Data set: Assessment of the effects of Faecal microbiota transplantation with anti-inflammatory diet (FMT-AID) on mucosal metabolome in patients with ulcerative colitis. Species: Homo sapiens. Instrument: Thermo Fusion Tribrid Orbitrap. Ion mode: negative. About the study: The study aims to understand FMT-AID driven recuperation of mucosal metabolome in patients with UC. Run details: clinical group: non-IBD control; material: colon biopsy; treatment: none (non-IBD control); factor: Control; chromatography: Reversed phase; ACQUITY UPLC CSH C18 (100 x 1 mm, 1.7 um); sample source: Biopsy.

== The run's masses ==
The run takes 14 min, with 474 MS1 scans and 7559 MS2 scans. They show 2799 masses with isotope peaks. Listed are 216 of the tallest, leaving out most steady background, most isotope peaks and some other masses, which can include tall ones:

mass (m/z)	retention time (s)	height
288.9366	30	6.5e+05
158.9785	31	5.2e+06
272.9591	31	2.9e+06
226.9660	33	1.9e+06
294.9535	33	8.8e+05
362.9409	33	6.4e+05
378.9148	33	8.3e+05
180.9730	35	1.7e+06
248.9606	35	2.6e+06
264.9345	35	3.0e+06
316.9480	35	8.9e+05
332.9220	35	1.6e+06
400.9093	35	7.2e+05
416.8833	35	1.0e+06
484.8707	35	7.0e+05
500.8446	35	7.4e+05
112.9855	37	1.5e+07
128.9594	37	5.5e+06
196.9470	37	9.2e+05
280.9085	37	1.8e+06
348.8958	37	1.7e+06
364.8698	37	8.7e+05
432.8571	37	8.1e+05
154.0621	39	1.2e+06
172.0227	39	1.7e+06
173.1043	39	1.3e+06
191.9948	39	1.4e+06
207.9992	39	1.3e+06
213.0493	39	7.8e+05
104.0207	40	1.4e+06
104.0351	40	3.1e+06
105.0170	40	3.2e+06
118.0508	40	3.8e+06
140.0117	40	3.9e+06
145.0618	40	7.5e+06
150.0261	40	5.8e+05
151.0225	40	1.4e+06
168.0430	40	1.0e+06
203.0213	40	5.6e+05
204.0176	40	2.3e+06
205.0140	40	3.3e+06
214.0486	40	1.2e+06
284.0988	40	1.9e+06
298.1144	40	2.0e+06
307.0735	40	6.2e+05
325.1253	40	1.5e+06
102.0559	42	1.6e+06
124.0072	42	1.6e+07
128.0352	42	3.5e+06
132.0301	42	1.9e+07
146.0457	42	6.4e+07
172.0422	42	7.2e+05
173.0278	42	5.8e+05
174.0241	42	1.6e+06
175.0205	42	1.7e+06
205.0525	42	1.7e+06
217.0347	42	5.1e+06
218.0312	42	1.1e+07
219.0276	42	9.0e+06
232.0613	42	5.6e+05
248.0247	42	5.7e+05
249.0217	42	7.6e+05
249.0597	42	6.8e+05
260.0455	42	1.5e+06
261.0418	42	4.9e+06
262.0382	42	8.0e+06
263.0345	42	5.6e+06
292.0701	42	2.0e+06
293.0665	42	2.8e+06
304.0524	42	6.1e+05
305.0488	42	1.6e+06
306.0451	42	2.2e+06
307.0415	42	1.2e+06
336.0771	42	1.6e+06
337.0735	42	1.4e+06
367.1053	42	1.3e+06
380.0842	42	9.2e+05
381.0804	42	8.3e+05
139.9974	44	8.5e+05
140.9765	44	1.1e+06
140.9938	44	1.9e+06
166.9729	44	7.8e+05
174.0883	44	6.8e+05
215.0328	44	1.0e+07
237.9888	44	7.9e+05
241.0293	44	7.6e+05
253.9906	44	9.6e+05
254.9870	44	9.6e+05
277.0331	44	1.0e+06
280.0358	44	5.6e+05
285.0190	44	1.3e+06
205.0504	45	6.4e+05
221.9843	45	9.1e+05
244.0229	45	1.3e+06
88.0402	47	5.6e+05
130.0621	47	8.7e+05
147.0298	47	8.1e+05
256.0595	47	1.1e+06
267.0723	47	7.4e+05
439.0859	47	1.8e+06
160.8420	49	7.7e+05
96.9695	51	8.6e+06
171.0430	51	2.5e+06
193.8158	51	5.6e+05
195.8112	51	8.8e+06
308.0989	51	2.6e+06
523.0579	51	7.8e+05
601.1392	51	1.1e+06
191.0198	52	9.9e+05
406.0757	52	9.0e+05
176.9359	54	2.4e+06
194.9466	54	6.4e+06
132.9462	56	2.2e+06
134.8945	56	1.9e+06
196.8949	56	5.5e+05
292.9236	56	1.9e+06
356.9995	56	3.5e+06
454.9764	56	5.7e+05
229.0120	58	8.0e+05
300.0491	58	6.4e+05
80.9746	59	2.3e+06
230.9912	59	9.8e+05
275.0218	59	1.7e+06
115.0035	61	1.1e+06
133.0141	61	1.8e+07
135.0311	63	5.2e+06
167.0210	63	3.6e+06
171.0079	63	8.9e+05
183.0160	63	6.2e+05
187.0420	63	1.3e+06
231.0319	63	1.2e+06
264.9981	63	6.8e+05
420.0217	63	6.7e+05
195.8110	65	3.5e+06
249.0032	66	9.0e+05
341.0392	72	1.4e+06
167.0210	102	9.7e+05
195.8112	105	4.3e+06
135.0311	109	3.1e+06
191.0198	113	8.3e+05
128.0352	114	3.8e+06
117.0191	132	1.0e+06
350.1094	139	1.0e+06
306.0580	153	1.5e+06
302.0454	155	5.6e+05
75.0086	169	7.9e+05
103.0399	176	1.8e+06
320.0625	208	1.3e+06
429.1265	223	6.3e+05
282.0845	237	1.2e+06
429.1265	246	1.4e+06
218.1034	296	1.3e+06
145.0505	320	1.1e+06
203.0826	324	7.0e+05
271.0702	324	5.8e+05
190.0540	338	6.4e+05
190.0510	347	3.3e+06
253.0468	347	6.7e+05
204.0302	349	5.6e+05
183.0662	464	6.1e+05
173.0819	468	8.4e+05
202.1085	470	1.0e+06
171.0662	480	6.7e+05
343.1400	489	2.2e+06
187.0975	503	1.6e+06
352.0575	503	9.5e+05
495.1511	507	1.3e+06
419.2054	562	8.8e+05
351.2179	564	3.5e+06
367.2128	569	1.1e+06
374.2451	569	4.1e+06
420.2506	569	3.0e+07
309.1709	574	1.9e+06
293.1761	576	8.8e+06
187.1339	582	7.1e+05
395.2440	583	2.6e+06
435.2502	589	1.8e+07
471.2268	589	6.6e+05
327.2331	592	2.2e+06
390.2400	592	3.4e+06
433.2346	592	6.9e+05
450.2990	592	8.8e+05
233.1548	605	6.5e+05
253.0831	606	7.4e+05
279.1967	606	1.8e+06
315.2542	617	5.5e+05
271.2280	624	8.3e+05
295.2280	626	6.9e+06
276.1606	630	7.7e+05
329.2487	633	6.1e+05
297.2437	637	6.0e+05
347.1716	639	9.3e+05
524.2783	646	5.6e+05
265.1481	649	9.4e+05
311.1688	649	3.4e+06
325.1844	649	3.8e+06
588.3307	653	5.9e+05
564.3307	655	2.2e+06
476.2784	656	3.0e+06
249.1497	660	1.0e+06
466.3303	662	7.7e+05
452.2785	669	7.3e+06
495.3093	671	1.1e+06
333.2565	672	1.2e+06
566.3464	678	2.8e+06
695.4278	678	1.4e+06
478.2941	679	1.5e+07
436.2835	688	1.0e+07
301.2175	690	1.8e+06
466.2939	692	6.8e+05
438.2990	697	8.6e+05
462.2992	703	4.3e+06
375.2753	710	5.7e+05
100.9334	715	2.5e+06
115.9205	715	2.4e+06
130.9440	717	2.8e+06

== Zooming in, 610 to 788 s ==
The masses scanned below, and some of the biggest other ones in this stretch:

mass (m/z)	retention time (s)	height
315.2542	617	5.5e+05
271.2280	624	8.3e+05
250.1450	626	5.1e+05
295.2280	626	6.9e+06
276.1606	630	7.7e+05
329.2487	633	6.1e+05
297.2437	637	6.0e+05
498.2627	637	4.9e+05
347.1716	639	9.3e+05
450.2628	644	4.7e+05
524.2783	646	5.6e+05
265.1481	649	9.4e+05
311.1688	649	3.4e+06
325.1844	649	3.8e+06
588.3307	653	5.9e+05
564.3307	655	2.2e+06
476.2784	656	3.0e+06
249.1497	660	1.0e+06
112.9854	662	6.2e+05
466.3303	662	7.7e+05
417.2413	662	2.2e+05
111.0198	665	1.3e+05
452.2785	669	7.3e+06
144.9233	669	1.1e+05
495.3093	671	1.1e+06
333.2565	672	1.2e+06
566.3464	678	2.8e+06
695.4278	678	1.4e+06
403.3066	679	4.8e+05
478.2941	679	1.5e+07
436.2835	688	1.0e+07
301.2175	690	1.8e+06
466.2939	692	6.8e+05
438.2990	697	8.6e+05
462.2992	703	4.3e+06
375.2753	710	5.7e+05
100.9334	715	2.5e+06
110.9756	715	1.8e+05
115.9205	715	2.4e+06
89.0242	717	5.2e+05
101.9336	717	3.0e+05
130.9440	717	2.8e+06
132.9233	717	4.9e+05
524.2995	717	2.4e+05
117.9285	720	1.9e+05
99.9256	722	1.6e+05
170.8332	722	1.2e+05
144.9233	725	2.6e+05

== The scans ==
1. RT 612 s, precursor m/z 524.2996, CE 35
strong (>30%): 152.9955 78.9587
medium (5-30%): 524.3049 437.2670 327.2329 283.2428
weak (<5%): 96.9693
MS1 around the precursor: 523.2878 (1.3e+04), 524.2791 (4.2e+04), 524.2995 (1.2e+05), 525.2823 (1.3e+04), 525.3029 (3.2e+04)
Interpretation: [M-H]- of LPS 18:0, C24H48NO9P; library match, given at the level the spectrum supports. (lysophosphatidylserine).
Fragment ions: 78.9587 = O3P- | 152.9955 = C3H6O5P- | 437.2670 = C21H42O7P- loss of C3H5NO2

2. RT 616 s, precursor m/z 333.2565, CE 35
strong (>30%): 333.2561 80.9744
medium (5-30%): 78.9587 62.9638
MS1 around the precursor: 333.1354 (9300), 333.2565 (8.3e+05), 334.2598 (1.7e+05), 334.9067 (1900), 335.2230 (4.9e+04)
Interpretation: C18H38O3P-; most likely C18H39O3P as [M-H]-. No structure assigned.
Fragment ions: 78.9587 = O3P- | 80.9744 = H2O3P- | 333.2561 = C18H38O3P- precursor
Structure candidates for C18H39O3P [M-H]-, most likely first: CCCCCCCCCCCCCCCCCCO[PH](=O)O, p=0.29 | octadecan-3-yl dihydrogen phosphite, CCCCCCCCCCCCCCCC(CC)OP(O)O, p=0.03 | CC(C)CCCCCCCCCCCCCCCOP(O)O (in silico), p=0.03 | not listed, p=0.65

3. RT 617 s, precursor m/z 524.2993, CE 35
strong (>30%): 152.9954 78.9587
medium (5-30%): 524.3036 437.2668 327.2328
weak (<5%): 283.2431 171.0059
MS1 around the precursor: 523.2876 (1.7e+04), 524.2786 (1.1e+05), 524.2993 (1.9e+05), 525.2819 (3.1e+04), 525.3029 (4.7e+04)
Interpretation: [M-H]- of LPS 18:0, C24H48NO9P; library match, given at the level the spectrum supports. (lysophosphatidylserine).
Fragment ions: 78.9587 = O3P- | 152.9954 = C3H6O5P- | 171.0059 = C3H8O6P- | 437.2668 = C21H42O7P- loss of C3H5NO2 | 524.3036 = C24H47NO9P- precursor

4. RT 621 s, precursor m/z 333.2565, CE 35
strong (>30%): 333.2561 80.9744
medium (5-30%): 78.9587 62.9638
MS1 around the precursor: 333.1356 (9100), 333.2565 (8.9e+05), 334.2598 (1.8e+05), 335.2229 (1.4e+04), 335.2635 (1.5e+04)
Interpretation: C18H38O3P-; most likely C18H39O3P as [M-H]-. No structure assigned.
Fragment ions: 78.9587 = O3P- | 80.9744 = H2O3P- | 333.2561 = C18H38O3P- precursor
Structure candidates for C18H39O3P [M-H]-, most likely first: CCCCCCCCCCCCCCCCCCO[PH](=O)O, p=0.29 | octadecan-3-yl dihydrogen phosphite, CCCCCCCCCCCCCCCC(CC)OP(O)O, p=0.03 | CC(C)CCCCCCCCCCCCCCCOP(O)O (in silico), p=0.03 | not listed, p=0.65

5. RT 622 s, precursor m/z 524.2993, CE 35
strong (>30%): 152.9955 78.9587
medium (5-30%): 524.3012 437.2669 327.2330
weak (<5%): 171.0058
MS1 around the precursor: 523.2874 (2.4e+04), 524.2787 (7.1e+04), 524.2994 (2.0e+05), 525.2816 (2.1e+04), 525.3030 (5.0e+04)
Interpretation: Ion formula C24H47NO9P-; adduct and structure open. Class: Glycerophospholipids.
Fragment ions: 78.9587 = O3P- | 152.9955 = C3H6O5P- | 327.2330 = C22H31O2- | 437.2669 = C21H42O7P- loss of C3H5NO2 | 524.3012 = C24H47NO9P- precursor

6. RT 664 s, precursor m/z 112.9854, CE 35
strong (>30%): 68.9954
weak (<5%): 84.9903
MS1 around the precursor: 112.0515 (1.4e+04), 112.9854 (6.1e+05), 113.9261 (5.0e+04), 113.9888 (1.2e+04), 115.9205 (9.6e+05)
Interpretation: Tentatively Trifluoroacetic acid, O=C(O)C(F)(F)F (C2HF3O2, [M-H]-).
Fragment ions: 68.9954 = CF3- loss of CO2
Structure candidates for C2HF3O2 [M-H]-, most likely first: Trifluoroacetic acid, O=C(O)C(F)(F)F, p=0.60 | not listed, p=0.40

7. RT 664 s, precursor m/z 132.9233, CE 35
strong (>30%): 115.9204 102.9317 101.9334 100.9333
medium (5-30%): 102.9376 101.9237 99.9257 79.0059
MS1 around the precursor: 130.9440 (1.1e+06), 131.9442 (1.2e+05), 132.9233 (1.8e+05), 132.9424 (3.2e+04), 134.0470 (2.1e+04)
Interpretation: Likely inorganic or metal-containing ion.

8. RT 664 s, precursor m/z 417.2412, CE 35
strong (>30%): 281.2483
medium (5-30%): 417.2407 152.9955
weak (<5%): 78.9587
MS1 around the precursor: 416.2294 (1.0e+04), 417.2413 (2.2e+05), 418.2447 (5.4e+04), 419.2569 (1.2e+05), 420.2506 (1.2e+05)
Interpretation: Tentatively CPA(18:1(9Z)/0:0), CCCCCCCCC=CCCCCCCCC(=O)OCC1COP(=O)(O)O1 or a related isomer (C21H39O6P, [M-H]-). Class: Glycerophospholipids.
Fragment ions: 152.9955 = C3H6O5P- | 281.2483 = C18H33O2- loss of C3H5O4P | 417.2407 = C21H38O6P- precursor

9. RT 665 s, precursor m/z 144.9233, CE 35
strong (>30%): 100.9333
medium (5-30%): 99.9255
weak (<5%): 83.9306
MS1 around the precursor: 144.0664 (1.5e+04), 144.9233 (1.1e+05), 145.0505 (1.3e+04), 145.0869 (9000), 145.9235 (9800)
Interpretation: Likely inorganic or metal-containing ion.

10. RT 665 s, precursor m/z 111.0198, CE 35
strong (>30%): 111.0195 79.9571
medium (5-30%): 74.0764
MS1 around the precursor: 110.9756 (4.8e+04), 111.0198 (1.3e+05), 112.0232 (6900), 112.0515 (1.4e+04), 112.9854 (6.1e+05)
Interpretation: Likely inorganic or metal-containing ion. This scan alone may not settle the call.

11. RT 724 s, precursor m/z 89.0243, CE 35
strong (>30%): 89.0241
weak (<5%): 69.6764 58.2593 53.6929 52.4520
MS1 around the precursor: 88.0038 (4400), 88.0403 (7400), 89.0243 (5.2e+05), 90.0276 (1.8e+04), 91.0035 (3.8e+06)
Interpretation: Ion formula probably C3H5O3-. This scan alone may not settle the call.

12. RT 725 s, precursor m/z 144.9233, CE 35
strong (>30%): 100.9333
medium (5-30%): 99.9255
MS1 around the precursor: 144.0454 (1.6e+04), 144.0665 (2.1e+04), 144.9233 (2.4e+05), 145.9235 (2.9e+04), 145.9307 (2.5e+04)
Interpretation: Likely inorganic or metal-containing ion.

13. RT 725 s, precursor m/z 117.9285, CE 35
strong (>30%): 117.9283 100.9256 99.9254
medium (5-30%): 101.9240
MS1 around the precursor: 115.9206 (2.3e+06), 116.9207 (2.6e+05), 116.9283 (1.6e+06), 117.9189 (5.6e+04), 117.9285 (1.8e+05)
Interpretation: Likely inorganic or metal-containing ion. This scan alone may not settle the call.

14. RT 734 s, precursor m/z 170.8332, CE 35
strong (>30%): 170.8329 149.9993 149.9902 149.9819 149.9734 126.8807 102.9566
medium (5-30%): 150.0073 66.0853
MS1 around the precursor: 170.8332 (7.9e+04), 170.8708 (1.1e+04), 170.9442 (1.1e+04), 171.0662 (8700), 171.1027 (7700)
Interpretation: Likely inorganic or metal-containing ion.

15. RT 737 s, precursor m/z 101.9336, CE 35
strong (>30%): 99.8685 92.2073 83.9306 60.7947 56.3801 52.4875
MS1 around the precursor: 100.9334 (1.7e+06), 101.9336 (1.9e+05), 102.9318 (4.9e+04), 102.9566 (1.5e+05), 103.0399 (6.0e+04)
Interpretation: Likely inorganic or metal-containing ion. This scan alone may not settle the call.

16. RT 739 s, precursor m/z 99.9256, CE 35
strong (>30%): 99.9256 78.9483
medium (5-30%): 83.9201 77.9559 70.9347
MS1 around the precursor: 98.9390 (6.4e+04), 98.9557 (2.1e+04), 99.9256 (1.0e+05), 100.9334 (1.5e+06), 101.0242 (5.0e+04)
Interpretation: Likely inorganic or metal-containing ion.

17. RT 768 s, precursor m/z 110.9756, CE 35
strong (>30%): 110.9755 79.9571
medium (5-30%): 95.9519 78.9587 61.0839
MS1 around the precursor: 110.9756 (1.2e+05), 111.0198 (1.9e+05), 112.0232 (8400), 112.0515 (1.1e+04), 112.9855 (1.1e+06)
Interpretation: Likely magnesium adduct ion: MgC3H3OS-. The spectrum may be mixed.

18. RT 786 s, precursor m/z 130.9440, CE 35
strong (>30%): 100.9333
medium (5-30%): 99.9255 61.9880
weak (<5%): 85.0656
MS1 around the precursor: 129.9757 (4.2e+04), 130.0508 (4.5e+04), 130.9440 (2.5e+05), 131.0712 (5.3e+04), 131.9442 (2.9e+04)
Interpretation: Likely inorganic or metal-containing ion.

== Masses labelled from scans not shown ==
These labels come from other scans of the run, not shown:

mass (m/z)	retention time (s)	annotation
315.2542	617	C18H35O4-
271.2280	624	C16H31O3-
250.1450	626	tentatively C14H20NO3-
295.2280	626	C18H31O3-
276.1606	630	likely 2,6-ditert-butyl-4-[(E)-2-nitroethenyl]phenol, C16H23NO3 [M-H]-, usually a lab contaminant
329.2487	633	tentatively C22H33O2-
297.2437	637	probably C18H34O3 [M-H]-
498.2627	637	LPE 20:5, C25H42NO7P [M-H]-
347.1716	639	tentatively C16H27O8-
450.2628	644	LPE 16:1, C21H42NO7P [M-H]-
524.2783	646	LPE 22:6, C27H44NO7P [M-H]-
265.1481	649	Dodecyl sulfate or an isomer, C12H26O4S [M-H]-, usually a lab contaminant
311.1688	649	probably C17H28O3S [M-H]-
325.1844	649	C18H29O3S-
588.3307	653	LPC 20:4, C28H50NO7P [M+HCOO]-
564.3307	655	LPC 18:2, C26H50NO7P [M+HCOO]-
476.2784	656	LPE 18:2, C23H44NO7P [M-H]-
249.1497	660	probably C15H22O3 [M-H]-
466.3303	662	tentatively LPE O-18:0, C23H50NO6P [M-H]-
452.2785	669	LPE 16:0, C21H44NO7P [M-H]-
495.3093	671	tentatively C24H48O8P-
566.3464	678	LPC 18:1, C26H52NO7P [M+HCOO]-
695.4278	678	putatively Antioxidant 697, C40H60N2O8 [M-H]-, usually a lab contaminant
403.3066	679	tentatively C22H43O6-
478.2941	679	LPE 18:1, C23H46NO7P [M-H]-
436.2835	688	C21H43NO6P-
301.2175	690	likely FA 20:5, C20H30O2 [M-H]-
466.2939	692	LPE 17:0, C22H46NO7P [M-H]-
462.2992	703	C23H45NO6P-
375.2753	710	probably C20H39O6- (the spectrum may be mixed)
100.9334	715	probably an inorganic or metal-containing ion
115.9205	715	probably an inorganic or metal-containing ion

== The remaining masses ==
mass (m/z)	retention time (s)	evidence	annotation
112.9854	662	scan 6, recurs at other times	tentatively Trifluoroacetic acid, C2HF3O2 [M-H]-, usually a lab contaminant (perhaps background, or a peak's tail)
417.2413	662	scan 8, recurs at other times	tentatively CPA(18:1(9Z)/0:0) or an isomer, C21H39O6P [M-H]- (perhaps background, or a peak's tail)
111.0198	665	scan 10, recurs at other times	probably an inorganic or metal-containing ion (perhaps background, or a peak's tail)
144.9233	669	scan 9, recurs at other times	probably an inorganic or metal-containing ion (perhaps background, or a peak's tail)
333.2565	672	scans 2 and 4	probably C18H39O3P [M-H]-
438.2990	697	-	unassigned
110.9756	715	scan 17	probably a magnesium adduct ion
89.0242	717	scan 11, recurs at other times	tentatively C3H5O3- (perhaps background, or a peak's tail)
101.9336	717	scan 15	probably an inorganic or metal-containing ion
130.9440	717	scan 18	probably an inorganic or metal-containing ion
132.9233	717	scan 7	probably an inorganic or metal-containing ion
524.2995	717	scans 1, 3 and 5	putatively LPS 18:0, C24H48NO9P [M-H]-
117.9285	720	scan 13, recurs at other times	probably an inorganic or metal-containing ion (perhaps background, or a peak's tail)
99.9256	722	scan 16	probably an inorganic or metal-containing ion
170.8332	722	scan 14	probably an inorganic or metal-containing ion
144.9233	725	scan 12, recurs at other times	probably an inorganic or metal-containing ion (perhaps background, or a peak's tail)